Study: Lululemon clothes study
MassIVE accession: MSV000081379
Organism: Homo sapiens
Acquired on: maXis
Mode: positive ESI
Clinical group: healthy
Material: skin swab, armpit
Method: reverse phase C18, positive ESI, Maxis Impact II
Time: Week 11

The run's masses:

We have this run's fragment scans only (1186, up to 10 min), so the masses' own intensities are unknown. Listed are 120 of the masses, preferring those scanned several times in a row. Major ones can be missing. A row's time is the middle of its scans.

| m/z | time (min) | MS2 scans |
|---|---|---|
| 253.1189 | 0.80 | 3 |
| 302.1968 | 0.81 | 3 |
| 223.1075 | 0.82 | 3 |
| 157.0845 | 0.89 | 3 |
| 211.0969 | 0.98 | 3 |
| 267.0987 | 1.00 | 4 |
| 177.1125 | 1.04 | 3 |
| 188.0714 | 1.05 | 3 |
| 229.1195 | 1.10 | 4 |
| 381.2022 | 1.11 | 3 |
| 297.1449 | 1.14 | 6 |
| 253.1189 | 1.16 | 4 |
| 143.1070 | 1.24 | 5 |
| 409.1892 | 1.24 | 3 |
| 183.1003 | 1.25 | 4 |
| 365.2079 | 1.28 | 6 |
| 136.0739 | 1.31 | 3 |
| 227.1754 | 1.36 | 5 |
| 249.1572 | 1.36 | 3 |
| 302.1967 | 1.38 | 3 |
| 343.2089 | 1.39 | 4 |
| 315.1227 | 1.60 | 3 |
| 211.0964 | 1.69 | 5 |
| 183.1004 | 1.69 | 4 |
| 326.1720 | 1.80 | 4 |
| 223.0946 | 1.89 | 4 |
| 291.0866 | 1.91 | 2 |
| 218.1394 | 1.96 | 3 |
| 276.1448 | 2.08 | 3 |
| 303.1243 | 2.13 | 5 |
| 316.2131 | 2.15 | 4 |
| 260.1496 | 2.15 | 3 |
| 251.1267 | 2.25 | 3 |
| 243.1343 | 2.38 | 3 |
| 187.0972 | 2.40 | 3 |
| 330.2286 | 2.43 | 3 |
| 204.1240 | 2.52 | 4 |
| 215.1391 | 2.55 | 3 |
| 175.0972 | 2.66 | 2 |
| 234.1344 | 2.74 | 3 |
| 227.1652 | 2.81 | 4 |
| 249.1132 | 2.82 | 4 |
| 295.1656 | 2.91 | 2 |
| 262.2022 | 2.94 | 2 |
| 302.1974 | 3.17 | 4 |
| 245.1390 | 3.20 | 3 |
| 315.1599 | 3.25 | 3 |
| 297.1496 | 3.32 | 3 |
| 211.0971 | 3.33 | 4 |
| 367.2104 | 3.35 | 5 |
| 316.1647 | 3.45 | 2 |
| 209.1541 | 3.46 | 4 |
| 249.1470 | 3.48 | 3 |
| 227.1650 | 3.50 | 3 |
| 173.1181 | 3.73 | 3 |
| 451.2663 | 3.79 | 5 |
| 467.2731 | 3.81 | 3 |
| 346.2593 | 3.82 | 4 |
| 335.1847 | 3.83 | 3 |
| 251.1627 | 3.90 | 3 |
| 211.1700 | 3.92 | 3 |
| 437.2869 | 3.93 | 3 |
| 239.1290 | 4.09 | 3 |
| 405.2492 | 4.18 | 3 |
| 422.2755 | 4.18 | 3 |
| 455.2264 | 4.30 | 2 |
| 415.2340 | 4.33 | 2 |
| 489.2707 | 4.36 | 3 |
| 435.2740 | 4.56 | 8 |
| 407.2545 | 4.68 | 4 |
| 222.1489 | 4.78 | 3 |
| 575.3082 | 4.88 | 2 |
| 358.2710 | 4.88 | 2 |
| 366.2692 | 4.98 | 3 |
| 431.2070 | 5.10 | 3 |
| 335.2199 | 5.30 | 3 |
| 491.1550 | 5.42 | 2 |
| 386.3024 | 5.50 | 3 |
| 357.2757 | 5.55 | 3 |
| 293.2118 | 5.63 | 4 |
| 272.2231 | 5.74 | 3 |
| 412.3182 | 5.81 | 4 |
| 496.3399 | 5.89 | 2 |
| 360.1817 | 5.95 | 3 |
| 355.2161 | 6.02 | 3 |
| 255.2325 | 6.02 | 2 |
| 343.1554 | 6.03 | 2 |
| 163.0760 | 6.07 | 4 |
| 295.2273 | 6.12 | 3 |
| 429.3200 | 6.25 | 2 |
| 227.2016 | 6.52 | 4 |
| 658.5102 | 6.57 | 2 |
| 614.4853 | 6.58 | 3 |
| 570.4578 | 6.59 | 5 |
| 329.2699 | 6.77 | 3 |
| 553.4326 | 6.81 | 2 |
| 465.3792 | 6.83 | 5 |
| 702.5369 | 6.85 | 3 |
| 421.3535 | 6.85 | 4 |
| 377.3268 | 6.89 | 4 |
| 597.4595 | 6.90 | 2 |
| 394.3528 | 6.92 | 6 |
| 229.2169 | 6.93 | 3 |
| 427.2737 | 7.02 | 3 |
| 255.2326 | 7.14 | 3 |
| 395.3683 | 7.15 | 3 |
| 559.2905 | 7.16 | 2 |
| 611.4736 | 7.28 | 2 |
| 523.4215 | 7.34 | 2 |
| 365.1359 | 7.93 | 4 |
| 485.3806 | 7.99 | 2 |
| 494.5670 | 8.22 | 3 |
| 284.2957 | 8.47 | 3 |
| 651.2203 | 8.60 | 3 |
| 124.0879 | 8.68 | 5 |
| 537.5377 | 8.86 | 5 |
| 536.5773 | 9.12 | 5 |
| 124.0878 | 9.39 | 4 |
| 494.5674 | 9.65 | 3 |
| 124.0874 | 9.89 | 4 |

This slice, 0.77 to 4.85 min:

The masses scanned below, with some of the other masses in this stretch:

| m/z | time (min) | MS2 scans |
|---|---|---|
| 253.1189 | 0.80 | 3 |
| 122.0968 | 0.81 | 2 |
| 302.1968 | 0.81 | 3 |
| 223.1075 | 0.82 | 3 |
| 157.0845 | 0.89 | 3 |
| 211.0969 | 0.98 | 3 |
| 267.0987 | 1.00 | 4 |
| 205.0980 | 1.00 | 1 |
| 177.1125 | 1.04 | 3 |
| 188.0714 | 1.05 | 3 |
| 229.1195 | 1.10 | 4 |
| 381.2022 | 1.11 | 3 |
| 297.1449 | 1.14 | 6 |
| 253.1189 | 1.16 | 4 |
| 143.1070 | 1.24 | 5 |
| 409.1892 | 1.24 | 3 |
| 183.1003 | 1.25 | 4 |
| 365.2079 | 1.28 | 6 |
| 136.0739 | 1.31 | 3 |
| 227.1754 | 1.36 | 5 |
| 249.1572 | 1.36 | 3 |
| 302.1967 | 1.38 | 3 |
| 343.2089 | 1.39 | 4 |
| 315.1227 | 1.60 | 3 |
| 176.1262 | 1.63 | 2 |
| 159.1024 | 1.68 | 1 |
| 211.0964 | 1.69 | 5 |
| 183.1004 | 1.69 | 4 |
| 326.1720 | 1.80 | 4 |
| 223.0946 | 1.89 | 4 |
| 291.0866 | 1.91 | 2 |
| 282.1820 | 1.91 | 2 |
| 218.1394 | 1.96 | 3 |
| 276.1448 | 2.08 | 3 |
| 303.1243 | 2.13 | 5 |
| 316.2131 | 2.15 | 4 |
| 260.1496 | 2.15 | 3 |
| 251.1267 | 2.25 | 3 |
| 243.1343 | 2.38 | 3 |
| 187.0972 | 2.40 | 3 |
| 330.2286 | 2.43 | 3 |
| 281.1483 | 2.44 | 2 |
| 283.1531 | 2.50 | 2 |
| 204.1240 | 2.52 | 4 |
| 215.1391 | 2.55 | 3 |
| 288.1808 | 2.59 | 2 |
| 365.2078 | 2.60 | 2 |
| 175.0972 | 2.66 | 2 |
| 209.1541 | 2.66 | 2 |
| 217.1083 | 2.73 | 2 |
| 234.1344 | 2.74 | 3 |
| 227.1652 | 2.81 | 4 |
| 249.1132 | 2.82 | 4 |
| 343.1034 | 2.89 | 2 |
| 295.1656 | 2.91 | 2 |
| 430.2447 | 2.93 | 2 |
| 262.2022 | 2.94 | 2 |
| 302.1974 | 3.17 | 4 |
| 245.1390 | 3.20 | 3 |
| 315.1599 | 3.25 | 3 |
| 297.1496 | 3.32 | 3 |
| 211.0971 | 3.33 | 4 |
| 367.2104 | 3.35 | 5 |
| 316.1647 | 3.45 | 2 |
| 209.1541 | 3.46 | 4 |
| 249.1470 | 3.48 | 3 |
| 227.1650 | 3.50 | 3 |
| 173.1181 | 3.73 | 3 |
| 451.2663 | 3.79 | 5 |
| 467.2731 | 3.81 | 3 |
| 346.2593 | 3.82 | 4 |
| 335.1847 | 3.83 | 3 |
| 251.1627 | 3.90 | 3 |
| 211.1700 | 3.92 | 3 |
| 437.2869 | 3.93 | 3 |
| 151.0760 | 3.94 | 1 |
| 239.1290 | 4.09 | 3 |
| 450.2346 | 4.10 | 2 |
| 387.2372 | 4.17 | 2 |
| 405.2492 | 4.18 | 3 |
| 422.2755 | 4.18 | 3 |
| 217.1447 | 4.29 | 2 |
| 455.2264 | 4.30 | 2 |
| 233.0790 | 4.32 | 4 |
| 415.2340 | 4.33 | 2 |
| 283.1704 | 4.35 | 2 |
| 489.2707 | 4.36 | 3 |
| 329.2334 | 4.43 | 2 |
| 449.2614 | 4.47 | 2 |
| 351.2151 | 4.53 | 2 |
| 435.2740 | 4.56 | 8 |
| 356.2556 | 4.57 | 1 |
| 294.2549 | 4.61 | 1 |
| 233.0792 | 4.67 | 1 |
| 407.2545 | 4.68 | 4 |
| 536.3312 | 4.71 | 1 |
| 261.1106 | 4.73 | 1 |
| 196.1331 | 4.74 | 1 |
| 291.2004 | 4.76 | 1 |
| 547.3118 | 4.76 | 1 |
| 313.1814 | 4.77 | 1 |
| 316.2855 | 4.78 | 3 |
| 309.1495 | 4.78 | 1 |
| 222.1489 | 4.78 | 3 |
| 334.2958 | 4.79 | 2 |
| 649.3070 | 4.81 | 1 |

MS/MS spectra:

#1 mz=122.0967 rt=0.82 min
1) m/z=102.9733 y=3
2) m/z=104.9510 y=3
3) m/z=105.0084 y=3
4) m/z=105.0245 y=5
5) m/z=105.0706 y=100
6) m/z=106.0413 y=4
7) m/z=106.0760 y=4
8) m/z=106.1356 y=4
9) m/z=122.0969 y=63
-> The ion is C8H12N+. Class: Benzene and substituted derivatives.
Peaks: 122.0969 precursor; 105.0706 C8H9+ loss of NH3

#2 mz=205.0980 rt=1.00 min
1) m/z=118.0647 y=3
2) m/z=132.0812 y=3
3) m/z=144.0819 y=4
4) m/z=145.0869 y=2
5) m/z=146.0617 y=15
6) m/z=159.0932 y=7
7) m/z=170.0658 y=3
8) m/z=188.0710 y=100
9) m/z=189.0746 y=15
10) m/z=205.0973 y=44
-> The ion is C11H13N2O2+. Class: Indoles and derivatives.
Peaks: 205.0973 precursor; 188.0710 C11H10NO2+ loss of NH3; 159.0932 C10H11N2+ loss of CH2O2; 146.0617 C9H8NO+ loss of C2H5NO

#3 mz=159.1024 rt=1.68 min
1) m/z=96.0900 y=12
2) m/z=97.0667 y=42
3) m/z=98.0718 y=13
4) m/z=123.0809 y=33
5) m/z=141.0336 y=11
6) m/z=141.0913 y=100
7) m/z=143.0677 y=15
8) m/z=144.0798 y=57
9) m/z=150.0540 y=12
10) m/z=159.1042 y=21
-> Likely formula C8H14O3 ([M+H]+, ion C8H15O3+).
Structure candidates for C8H14O3 [M+H]+, most likely first: 7-keto-n-caprylic acid, CC(=O)CCCCCC(=O)O: 10%; something else: 90%
Peaks: 141.0913 C8H13O2+ loss of H2O; 123.0809 C8H11O+ loss of 2 H2O; 97.0667 C6H9O+ loss of C2H6O2

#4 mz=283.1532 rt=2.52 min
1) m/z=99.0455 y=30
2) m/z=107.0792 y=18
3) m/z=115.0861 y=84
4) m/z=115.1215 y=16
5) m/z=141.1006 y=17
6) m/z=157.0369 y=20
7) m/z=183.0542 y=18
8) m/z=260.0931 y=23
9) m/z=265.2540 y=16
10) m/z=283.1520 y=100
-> Ion formula probably C15H23O5+. This scan alone may not settle the call. Much of the strong signal is not assigned to this ion.

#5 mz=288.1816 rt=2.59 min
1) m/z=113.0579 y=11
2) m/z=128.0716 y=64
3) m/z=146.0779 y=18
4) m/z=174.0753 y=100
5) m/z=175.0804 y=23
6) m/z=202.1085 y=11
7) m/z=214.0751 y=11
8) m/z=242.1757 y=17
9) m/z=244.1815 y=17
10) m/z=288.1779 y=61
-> Ranked ion formulas (unconfirmed): C14H26NO5+ 0.73. Top candidate: [M+H]+ of C14H25NO5. Under C14H26NO5+: fragment formulas: 242.1757 C13H24NO3+, 202.1085 C9H16NO4+, 174.0753 C7H12NO4+, 128.0716 C6H10NO2+, 113.0579 C6H9O2+. Precursor loses CH2O2 to 242.1757.

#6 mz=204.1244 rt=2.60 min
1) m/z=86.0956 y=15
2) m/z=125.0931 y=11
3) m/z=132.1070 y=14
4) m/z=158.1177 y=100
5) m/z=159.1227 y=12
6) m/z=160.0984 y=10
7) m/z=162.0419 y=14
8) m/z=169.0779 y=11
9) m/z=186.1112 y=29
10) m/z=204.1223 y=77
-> The ion is C9H18NO4+. Class: Carboxylic acids and derivatives. This scan alone may not settle the call.
Peaks: 204.1223 precursor; 186.1112 C9H16NO3+ loss of H2O; 160.0984 C7H14NO3+ loss of C2H4O; 158.1177 C8H16NO2+ loss of CH2O2; 86.0956 C5H12N+

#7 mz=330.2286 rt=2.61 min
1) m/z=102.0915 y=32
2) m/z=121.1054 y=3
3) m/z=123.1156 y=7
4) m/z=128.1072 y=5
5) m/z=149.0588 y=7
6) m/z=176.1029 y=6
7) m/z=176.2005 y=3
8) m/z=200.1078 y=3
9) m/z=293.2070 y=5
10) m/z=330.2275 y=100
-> Likely formula C17H31NO5 ([M+H]+, ion C17H32NO5+). This scan alone may not settle the call.
Structure candidates for C17H31NO5 [M+H]+, most likely first: CCOC(=O)CCC(=O)OC1CC(C)(C)N(CCO)C(C)(C)C1 (in silico): 14%; something else: 86%
Peaks: 330.2275 precursor; 149.0588 C9H9O2+; 128.1072 C7H14NO+; 123.1156 C9H15+; 102.0915 C5H12NO+

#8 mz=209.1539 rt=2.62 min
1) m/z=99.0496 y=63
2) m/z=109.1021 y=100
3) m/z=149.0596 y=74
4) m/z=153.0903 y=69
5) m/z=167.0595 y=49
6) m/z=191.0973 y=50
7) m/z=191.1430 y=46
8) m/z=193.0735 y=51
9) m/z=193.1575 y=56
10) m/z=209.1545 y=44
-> The ion is C13H21O2+. Much of the strong signal is not assigned to this ion.

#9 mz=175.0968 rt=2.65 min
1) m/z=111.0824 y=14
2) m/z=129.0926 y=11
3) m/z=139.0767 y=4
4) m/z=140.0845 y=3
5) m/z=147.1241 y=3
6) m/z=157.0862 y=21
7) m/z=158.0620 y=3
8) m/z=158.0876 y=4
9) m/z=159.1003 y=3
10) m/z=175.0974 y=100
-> Likely formula C8H14O4 ([M+H]+, ion C8H15O4+).
Structure candidates for C8H14O4 [M+H]+, most likely first: Suberic acid, O=C(O)CCCCCCC(=O)O: 22%; something else: 78%
Peaks: 175.0974 precursor; 157.0862 C8H13O3+ loss of H2O; 139.0767 C8H11O2+ loss of 2 H2O; 129.0926 C7H13O2+ loss of CH2O2; 111.0824 C7H11O+ loss of CH2O2 + H2O

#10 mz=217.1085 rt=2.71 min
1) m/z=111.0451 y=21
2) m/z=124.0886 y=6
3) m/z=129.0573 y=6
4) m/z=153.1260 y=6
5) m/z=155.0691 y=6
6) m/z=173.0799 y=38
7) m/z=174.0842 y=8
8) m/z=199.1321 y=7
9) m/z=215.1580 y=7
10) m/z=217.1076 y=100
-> The ion is C10H17O5+. This scan alone may not settle the call.

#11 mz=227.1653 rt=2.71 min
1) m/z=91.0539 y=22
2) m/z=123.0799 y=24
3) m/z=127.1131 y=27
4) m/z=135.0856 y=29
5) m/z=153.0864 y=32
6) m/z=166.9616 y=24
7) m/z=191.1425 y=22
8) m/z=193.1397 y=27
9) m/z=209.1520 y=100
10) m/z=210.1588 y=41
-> Ion formula probably C13H23O3+. Much of the strong signal is not assigned to this ion.

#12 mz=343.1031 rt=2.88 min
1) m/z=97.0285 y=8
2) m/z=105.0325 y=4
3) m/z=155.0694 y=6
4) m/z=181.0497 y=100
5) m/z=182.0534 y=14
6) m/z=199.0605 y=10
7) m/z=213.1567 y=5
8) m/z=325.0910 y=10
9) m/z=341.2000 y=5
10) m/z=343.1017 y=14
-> The ion is C15H19O9+.
Peaks: 343.1017 precursor; 325.0910 C15H17O8+ loss of H2O; 199.0605 C9H11O5+; 181.0497 C9H9O4+; 155.0694 C8H11O3+; 105.0325 C7H5O+; 97.0285 C5H5O2+

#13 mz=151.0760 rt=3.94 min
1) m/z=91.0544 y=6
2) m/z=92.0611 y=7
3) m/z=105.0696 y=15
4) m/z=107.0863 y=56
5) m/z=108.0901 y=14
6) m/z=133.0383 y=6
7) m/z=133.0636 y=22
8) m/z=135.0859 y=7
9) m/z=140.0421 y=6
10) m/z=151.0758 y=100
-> Likely formula C9H10O2 ([M+H]+, ion C9H11O2+). Class: Benzene and substituted derivatives.
Structure candidates for C9H10O2 [M+H]+, most likely first: 3,4-Dimethylbenzoic acid, Cc1ccc(C(=O)O)cc1C: 10%; 3,5-dimethylbenzoic acid, Cc1cc(C)cc(C(=O)O)c1: 5%; something else: 85%
Peaks: 151.0758 precursor; 133.0636 C9H9O+ loss of H2O; 107.0863 C8H11+ loss of CO2; 105.0696 C8H9+ loss of CH2O2; 91.0544 C7H7+ loss of C2H4O2

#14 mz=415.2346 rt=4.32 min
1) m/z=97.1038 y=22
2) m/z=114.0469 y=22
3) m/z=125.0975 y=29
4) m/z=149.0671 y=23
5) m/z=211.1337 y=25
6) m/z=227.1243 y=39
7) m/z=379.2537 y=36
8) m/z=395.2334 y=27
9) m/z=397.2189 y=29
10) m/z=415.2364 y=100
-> Ion formula probably C21H35O8+. This scan alone may not settle the call. Much of the strong signal is not assigned to this ion.

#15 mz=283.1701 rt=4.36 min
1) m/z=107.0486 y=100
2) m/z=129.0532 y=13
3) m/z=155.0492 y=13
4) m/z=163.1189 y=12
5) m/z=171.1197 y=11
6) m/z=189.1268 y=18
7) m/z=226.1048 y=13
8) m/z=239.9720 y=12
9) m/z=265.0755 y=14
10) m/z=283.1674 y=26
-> Ion formula probably C19H23O2+.
Peaks: 283.1674 precursor; 189.1268 C13H17O+ loss of C6H6O; 155.0492 C11H7O+; 107.0486 C7H7O+

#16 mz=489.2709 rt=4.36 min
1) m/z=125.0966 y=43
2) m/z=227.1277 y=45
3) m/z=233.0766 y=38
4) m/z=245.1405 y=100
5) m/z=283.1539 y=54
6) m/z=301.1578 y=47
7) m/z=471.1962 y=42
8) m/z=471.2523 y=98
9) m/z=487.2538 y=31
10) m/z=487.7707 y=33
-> Possibly a dimer of the ion at 245.1405.

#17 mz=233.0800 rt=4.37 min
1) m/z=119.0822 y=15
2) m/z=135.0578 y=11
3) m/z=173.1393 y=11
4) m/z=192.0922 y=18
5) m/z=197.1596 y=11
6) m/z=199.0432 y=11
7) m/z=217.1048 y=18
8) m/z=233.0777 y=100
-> Ion formula probably C11H14NaO4+. This scan alone may not settle the call.

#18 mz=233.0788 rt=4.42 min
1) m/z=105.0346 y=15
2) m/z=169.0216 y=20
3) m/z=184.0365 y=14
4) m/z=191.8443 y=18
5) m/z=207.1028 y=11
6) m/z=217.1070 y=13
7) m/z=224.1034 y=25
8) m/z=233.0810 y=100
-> Ion formula probably C11H14NaO4+. This scan alone may not settle the call.

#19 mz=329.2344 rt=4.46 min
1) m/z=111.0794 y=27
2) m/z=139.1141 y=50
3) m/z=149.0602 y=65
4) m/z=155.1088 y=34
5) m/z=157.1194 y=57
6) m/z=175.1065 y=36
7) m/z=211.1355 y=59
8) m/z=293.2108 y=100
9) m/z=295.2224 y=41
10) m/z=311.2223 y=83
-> Ion formula probably C18H33O5+. This scan alone may not settle the call. Much of the strong signal is not assigned to this ion.

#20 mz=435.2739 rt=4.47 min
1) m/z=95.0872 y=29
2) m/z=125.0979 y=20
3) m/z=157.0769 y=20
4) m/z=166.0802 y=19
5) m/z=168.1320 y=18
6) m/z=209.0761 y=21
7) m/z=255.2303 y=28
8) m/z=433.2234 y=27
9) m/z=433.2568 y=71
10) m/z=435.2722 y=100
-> By mass alone: 125.0979 C8H13O+, 95.0872 C7H11+.

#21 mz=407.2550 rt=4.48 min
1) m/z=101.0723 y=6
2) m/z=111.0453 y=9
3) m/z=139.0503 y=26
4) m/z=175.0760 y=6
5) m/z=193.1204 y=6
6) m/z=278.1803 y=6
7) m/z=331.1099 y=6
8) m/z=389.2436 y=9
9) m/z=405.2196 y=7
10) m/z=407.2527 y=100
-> Precursor loses H2O to 389.2436. By mass alone: 101.0723 C4H9N2O+.

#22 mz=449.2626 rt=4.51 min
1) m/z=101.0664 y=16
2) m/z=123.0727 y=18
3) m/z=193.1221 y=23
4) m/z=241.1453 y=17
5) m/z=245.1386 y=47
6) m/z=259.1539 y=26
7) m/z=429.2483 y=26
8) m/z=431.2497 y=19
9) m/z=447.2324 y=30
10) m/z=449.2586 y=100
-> Precursor loses H2O to 431.2497.

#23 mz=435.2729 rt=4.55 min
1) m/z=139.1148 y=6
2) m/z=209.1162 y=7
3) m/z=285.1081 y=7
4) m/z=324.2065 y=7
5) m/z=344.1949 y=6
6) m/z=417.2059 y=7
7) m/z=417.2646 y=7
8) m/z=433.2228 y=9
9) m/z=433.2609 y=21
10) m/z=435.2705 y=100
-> Precursor loses H2O to 417.2646.

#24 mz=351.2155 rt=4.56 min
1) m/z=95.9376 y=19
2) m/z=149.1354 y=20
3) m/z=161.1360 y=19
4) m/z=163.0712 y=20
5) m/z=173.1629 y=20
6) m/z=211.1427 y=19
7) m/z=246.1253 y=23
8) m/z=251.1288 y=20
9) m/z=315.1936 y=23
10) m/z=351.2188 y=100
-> Ion formula probably C20H31O5+. Much of the strong signal is not assigned to this ion.

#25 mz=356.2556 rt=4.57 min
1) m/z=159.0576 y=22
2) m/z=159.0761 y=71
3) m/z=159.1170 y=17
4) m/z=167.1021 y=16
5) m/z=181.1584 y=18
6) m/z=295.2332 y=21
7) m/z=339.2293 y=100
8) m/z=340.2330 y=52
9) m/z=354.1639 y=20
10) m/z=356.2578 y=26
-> Ion formula probably C18H34N3O4+. This ion alone may not settle the call.
Peaks: 356.2578 precursor; 339.2293 C18H31N2O4+ loss of NH3; 181.1584 C12H21O+; 167.1021 C5H15N2O4+; 159.1170 C12H15+; 159.0761 C6H11N2O3+

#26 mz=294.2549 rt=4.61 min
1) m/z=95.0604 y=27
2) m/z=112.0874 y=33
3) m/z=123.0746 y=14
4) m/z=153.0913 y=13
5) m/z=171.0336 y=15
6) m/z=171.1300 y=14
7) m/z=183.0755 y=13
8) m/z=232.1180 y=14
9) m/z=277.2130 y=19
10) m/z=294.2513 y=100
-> Ranked ion formulas (unconfirmed): C17H32N3O+ 0.08.

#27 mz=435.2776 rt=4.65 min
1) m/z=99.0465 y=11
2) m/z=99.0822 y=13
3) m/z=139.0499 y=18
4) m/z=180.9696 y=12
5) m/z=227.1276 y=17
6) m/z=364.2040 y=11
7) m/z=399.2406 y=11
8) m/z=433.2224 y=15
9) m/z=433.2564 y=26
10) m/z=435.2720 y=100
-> By mass alone: 99.0822 C6H11O+.

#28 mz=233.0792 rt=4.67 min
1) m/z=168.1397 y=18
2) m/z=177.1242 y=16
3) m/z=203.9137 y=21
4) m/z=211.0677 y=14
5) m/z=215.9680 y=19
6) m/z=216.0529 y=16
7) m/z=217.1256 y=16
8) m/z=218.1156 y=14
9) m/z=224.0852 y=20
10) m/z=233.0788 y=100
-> Ion formula probably C11H14NaO4+. This ion alone may not settle the call. Much of the strong signal is not assigned to this ion.

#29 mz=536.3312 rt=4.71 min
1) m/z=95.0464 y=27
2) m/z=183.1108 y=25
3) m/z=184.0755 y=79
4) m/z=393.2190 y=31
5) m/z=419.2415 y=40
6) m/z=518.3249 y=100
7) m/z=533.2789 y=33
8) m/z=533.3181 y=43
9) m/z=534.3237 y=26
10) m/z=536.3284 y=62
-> Precursor loses H2O to 518.3249.

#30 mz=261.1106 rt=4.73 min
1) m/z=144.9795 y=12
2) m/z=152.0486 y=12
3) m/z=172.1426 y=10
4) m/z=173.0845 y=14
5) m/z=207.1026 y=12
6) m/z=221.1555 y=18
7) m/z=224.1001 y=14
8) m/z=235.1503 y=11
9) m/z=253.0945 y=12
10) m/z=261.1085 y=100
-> Ion formula probably C13H18NaO4+. This ion alone may not settle the call.

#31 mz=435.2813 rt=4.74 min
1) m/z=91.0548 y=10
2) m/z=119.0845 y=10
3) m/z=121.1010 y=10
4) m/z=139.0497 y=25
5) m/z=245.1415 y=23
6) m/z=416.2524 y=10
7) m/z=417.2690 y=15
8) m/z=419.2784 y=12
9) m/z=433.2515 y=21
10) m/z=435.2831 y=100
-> Precursor loses H2O to 417.2690.

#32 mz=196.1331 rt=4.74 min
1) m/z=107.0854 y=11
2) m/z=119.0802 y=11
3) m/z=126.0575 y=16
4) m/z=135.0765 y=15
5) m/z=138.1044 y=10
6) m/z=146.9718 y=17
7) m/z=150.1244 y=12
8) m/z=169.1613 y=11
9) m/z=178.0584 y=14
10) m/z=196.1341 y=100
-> Ion formula probably C11H18NO2+. This scan alone may not settle the call.

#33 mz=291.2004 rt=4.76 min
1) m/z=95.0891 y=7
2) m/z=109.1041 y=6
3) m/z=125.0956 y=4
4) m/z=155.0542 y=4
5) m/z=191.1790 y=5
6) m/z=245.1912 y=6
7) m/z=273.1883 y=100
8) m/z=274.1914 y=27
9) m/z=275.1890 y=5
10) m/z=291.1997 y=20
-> Likely formula C15H30O3S ([M+H]+, ion C15H31O3S+). This scan alone may not settle the call.
Peaks: 291.1997 precursor; 273.1883 C15H29O2S+ loss of H2O; 245.1912 C14H29OS+ loss of CH2O2; 191.1790 C14H23+; 155.0542 C8H11OS+; 125.0956 C8H13O+

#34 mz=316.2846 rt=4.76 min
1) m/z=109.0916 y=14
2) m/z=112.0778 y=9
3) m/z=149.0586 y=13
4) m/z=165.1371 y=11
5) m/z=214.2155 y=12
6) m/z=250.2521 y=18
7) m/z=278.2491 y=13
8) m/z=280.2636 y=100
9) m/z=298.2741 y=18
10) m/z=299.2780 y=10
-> The ion is C18H38NO3+.
Structure candidates, most likely first: FA 18:1+1O, CCCCCCCCC1OC1CCCCCCCC(=O)O as [M+NH4]+: 18%; CC1NC(CCCCCCCCCCC(O)CO)CCC1O as [M+H]+: 6%; something else: 76%
Peaks: 298.2741 C18H36NO2+ loss of H2O; 280.2636 C18H34NO+ loss of 2 H2O; 250.2521 C17H32N+; 214.2155 C13H28NO+

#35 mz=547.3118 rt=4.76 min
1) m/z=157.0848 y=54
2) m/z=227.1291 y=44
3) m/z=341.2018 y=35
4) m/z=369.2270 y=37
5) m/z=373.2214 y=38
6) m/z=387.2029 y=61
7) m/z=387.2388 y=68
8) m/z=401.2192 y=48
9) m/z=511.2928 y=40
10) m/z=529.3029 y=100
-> Precursor loses H2O to 529.3029, 2 H2O to 511.2928.

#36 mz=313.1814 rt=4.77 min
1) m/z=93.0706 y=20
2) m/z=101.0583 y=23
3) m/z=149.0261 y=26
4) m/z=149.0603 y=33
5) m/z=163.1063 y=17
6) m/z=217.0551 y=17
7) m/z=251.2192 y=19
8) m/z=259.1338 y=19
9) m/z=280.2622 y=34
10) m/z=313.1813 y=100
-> Elutes with scan 33, and the two masses fit one molecule, C15H30O3S, as [M+H]+ there and [M+Na]+ here. The ion is then C15H30NaO3S+.

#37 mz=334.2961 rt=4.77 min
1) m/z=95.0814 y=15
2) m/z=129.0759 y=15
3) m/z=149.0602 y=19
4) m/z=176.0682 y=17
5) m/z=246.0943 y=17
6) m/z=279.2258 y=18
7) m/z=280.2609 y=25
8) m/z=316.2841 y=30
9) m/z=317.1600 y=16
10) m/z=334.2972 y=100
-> Ion formula probably C18H40NO4+. This ion alone may not settle the call.

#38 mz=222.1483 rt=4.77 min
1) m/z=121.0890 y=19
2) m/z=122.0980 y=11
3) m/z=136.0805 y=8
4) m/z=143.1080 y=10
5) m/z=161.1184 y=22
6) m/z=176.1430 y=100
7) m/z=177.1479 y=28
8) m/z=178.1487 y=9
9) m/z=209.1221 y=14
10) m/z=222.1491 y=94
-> Ion formula probably C13H20NO2+.
Peaks: 222.1491 precursor; 176.1430 C12H18N+ loss of CH2O2; 143.1080 C8H15O2+ loss of C5H5N; 122.0980 C8H12N+

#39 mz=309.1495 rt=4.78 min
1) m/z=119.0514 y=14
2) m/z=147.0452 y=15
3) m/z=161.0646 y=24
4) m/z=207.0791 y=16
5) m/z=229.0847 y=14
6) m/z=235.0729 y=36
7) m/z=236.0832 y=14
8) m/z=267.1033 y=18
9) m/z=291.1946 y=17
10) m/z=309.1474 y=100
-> Ion formula probably C20H21O3+.
Peaks: 309.1474 precursor; 267.1033 C17H15O3+ loss of C3H6; 235.0729 C16H11O2+ loss of C4H10O; 229.0847 C14H13O3+ loss of C6H8; 207.0791 C15H11O+; 147.0452 C9H7O2+

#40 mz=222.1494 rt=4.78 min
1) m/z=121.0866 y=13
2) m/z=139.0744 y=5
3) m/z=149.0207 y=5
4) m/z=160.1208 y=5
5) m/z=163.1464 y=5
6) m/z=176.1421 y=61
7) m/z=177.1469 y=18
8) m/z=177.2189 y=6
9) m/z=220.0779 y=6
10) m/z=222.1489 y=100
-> Ion formula probably C13H20NO2+.
Peaks: 222.1489 precursor; 176.1421 C12H18N+ loss of CH2O2; 163.1464 C12H19+ loss of CHNO2; 139.0744 C8H11O2+ loss of C5H9N

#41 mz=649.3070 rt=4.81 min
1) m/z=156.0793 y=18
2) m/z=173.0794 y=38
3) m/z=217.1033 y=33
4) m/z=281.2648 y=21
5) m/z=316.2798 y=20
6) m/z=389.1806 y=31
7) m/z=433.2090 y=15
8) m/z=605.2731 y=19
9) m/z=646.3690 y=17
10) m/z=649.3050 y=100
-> Ion formula probably C30H49O15+. This ion alone may not settle the call.
Peaks: 649.3050 precursor; 433.2090 C20H33O10+; 389.1806 C18H29O9+; 217.1033 C17H13+; 173.0794 C8H13O4+

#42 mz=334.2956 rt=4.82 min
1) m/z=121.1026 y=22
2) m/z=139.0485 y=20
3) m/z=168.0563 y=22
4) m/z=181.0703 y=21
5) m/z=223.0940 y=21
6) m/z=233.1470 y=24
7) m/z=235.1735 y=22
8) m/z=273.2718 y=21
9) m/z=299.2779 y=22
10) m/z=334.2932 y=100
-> Ion formula probably C18H40NO4+. This ion alone may not settle the call. Much of the strong signal is not assigned to this ion.

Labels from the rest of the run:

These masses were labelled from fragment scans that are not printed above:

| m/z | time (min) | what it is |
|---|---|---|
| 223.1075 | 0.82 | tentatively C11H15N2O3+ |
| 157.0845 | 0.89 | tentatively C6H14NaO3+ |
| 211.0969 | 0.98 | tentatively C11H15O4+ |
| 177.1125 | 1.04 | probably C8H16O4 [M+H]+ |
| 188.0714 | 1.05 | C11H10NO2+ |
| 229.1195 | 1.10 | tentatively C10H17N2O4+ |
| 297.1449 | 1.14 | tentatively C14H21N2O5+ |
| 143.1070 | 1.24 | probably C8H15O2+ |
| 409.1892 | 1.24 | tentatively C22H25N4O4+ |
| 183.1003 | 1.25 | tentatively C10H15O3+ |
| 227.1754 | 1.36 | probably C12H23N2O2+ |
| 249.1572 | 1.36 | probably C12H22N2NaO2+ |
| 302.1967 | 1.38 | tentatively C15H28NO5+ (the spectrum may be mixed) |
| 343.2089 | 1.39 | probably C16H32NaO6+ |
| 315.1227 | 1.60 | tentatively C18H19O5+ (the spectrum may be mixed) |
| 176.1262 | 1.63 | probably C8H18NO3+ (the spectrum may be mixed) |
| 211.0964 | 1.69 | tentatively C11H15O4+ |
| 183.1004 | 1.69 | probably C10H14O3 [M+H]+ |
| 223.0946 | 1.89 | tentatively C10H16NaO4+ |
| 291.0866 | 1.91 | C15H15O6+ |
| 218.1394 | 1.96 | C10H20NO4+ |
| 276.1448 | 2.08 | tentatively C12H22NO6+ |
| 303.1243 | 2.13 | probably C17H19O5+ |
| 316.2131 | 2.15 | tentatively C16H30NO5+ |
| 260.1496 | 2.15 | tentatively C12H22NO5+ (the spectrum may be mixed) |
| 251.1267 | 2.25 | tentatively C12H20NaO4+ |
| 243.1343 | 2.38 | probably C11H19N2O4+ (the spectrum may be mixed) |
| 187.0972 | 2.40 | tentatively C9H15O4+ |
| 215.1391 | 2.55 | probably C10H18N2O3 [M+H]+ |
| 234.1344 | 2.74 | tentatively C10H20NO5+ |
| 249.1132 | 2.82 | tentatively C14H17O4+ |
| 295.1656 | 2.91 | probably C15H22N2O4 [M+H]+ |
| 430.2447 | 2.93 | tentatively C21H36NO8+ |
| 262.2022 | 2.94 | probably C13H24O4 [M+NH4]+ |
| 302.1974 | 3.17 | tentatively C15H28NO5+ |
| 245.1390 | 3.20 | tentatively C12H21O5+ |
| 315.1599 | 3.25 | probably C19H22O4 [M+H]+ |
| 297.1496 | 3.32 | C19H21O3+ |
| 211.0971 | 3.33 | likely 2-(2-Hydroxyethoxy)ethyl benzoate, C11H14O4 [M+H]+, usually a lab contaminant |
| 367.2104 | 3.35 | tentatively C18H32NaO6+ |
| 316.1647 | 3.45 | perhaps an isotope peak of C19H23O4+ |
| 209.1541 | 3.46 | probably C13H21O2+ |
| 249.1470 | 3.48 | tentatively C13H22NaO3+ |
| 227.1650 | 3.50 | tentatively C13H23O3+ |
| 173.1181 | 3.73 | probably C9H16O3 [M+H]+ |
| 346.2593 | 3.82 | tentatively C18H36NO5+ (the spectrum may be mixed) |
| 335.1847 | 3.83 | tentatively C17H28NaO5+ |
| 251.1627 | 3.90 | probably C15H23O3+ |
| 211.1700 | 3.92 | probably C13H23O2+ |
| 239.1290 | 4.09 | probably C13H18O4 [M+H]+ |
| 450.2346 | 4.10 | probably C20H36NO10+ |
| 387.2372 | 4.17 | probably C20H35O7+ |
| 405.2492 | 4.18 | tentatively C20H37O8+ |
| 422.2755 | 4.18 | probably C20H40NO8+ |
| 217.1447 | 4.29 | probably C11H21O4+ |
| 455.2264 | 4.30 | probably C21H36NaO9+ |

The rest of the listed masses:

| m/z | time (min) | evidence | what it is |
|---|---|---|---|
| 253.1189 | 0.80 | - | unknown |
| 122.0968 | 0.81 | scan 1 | C8H12N+ |
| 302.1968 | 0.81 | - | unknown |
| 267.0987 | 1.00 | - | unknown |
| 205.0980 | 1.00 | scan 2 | C11H13N2O2+ |
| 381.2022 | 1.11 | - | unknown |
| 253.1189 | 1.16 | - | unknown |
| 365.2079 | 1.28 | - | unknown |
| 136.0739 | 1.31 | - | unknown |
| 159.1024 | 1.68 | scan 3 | probably C8H14O3 [M+H]+ |
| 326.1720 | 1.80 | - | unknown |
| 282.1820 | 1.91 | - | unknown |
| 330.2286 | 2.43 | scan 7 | probably C17H31NO5 [M+H]+ |
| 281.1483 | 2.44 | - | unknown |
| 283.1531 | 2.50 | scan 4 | tentatively C15H23O5+ (the spectrum may be mixed) |
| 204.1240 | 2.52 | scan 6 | probably C9H18NO4+ |
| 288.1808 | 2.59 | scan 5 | unknown |
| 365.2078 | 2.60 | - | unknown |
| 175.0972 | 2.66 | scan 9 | probably C8H14O4 [M+H]+ |
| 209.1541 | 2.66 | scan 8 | probably C13H21O2+ (the spectrum may be mixed) |
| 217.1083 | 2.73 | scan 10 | probably C10H17O5+ |
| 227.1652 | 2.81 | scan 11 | tentatively C13H23O3+ (the spectrum may be mixed) |
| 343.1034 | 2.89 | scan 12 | C15H19O9+ |
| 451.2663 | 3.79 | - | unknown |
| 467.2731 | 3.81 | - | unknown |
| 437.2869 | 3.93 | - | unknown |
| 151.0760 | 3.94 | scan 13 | probably C9H10O2 [M+H]+ |
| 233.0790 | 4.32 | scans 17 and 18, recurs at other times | tentatively C11H14NaO4+ (perhaps background, or a peak's tail) |
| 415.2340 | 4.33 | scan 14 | tentatively C21H35O8+ (the spectrum may be mixed) |
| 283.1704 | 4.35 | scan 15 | tentatively C19H23O2+ |
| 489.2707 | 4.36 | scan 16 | unknown |
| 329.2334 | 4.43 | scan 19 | tentatively C18H33O5+ (the spectrum may be mixed) |
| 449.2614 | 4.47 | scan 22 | unknown |
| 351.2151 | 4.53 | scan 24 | tentatively C20H31O5+ (the spectrum may be mixed) |
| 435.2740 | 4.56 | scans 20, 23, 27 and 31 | unknown |
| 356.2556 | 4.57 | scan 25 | tentatively C18H34N3O4+ |
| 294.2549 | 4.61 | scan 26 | unknown |
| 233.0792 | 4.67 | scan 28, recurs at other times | tentatively C11H14NaO4+ (the spectrum may be mixed) (perhaps background, or a peak's tail) |
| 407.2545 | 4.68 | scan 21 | unknown |
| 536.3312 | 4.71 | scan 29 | unknown |
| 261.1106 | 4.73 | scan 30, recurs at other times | tentatively C13H18NaO4+ (perhaps background, or a peak's tail) |
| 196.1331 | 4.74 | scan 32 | tentatively C11H18NO2+ |
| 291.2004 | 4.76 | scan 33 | probably C15H30O3S [M+H]+ |
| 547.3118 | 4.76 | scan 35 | unknown |
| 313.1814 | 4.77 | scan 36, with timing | probably [M+Na]+ of the molecule that gives 291.2004 (C15H30O3S) |
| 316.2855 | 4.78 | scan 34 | C18H38NO3+ |
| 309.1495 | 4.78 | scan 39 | tentatively C20H21O3+ |
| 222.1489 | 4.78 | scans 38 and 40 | tentatively C13H20NO2+ |
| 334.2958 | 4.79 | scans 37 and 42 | tentatively C18H40NO4+ |
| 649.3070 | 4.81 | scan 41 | tentatively C30H49O15+ |

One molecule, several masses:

- At 4.76 min, 2 masses probably come from one molecule, C15H30O3S: 291.2004 [M+H]+ and 313.1814 [M+Na]+.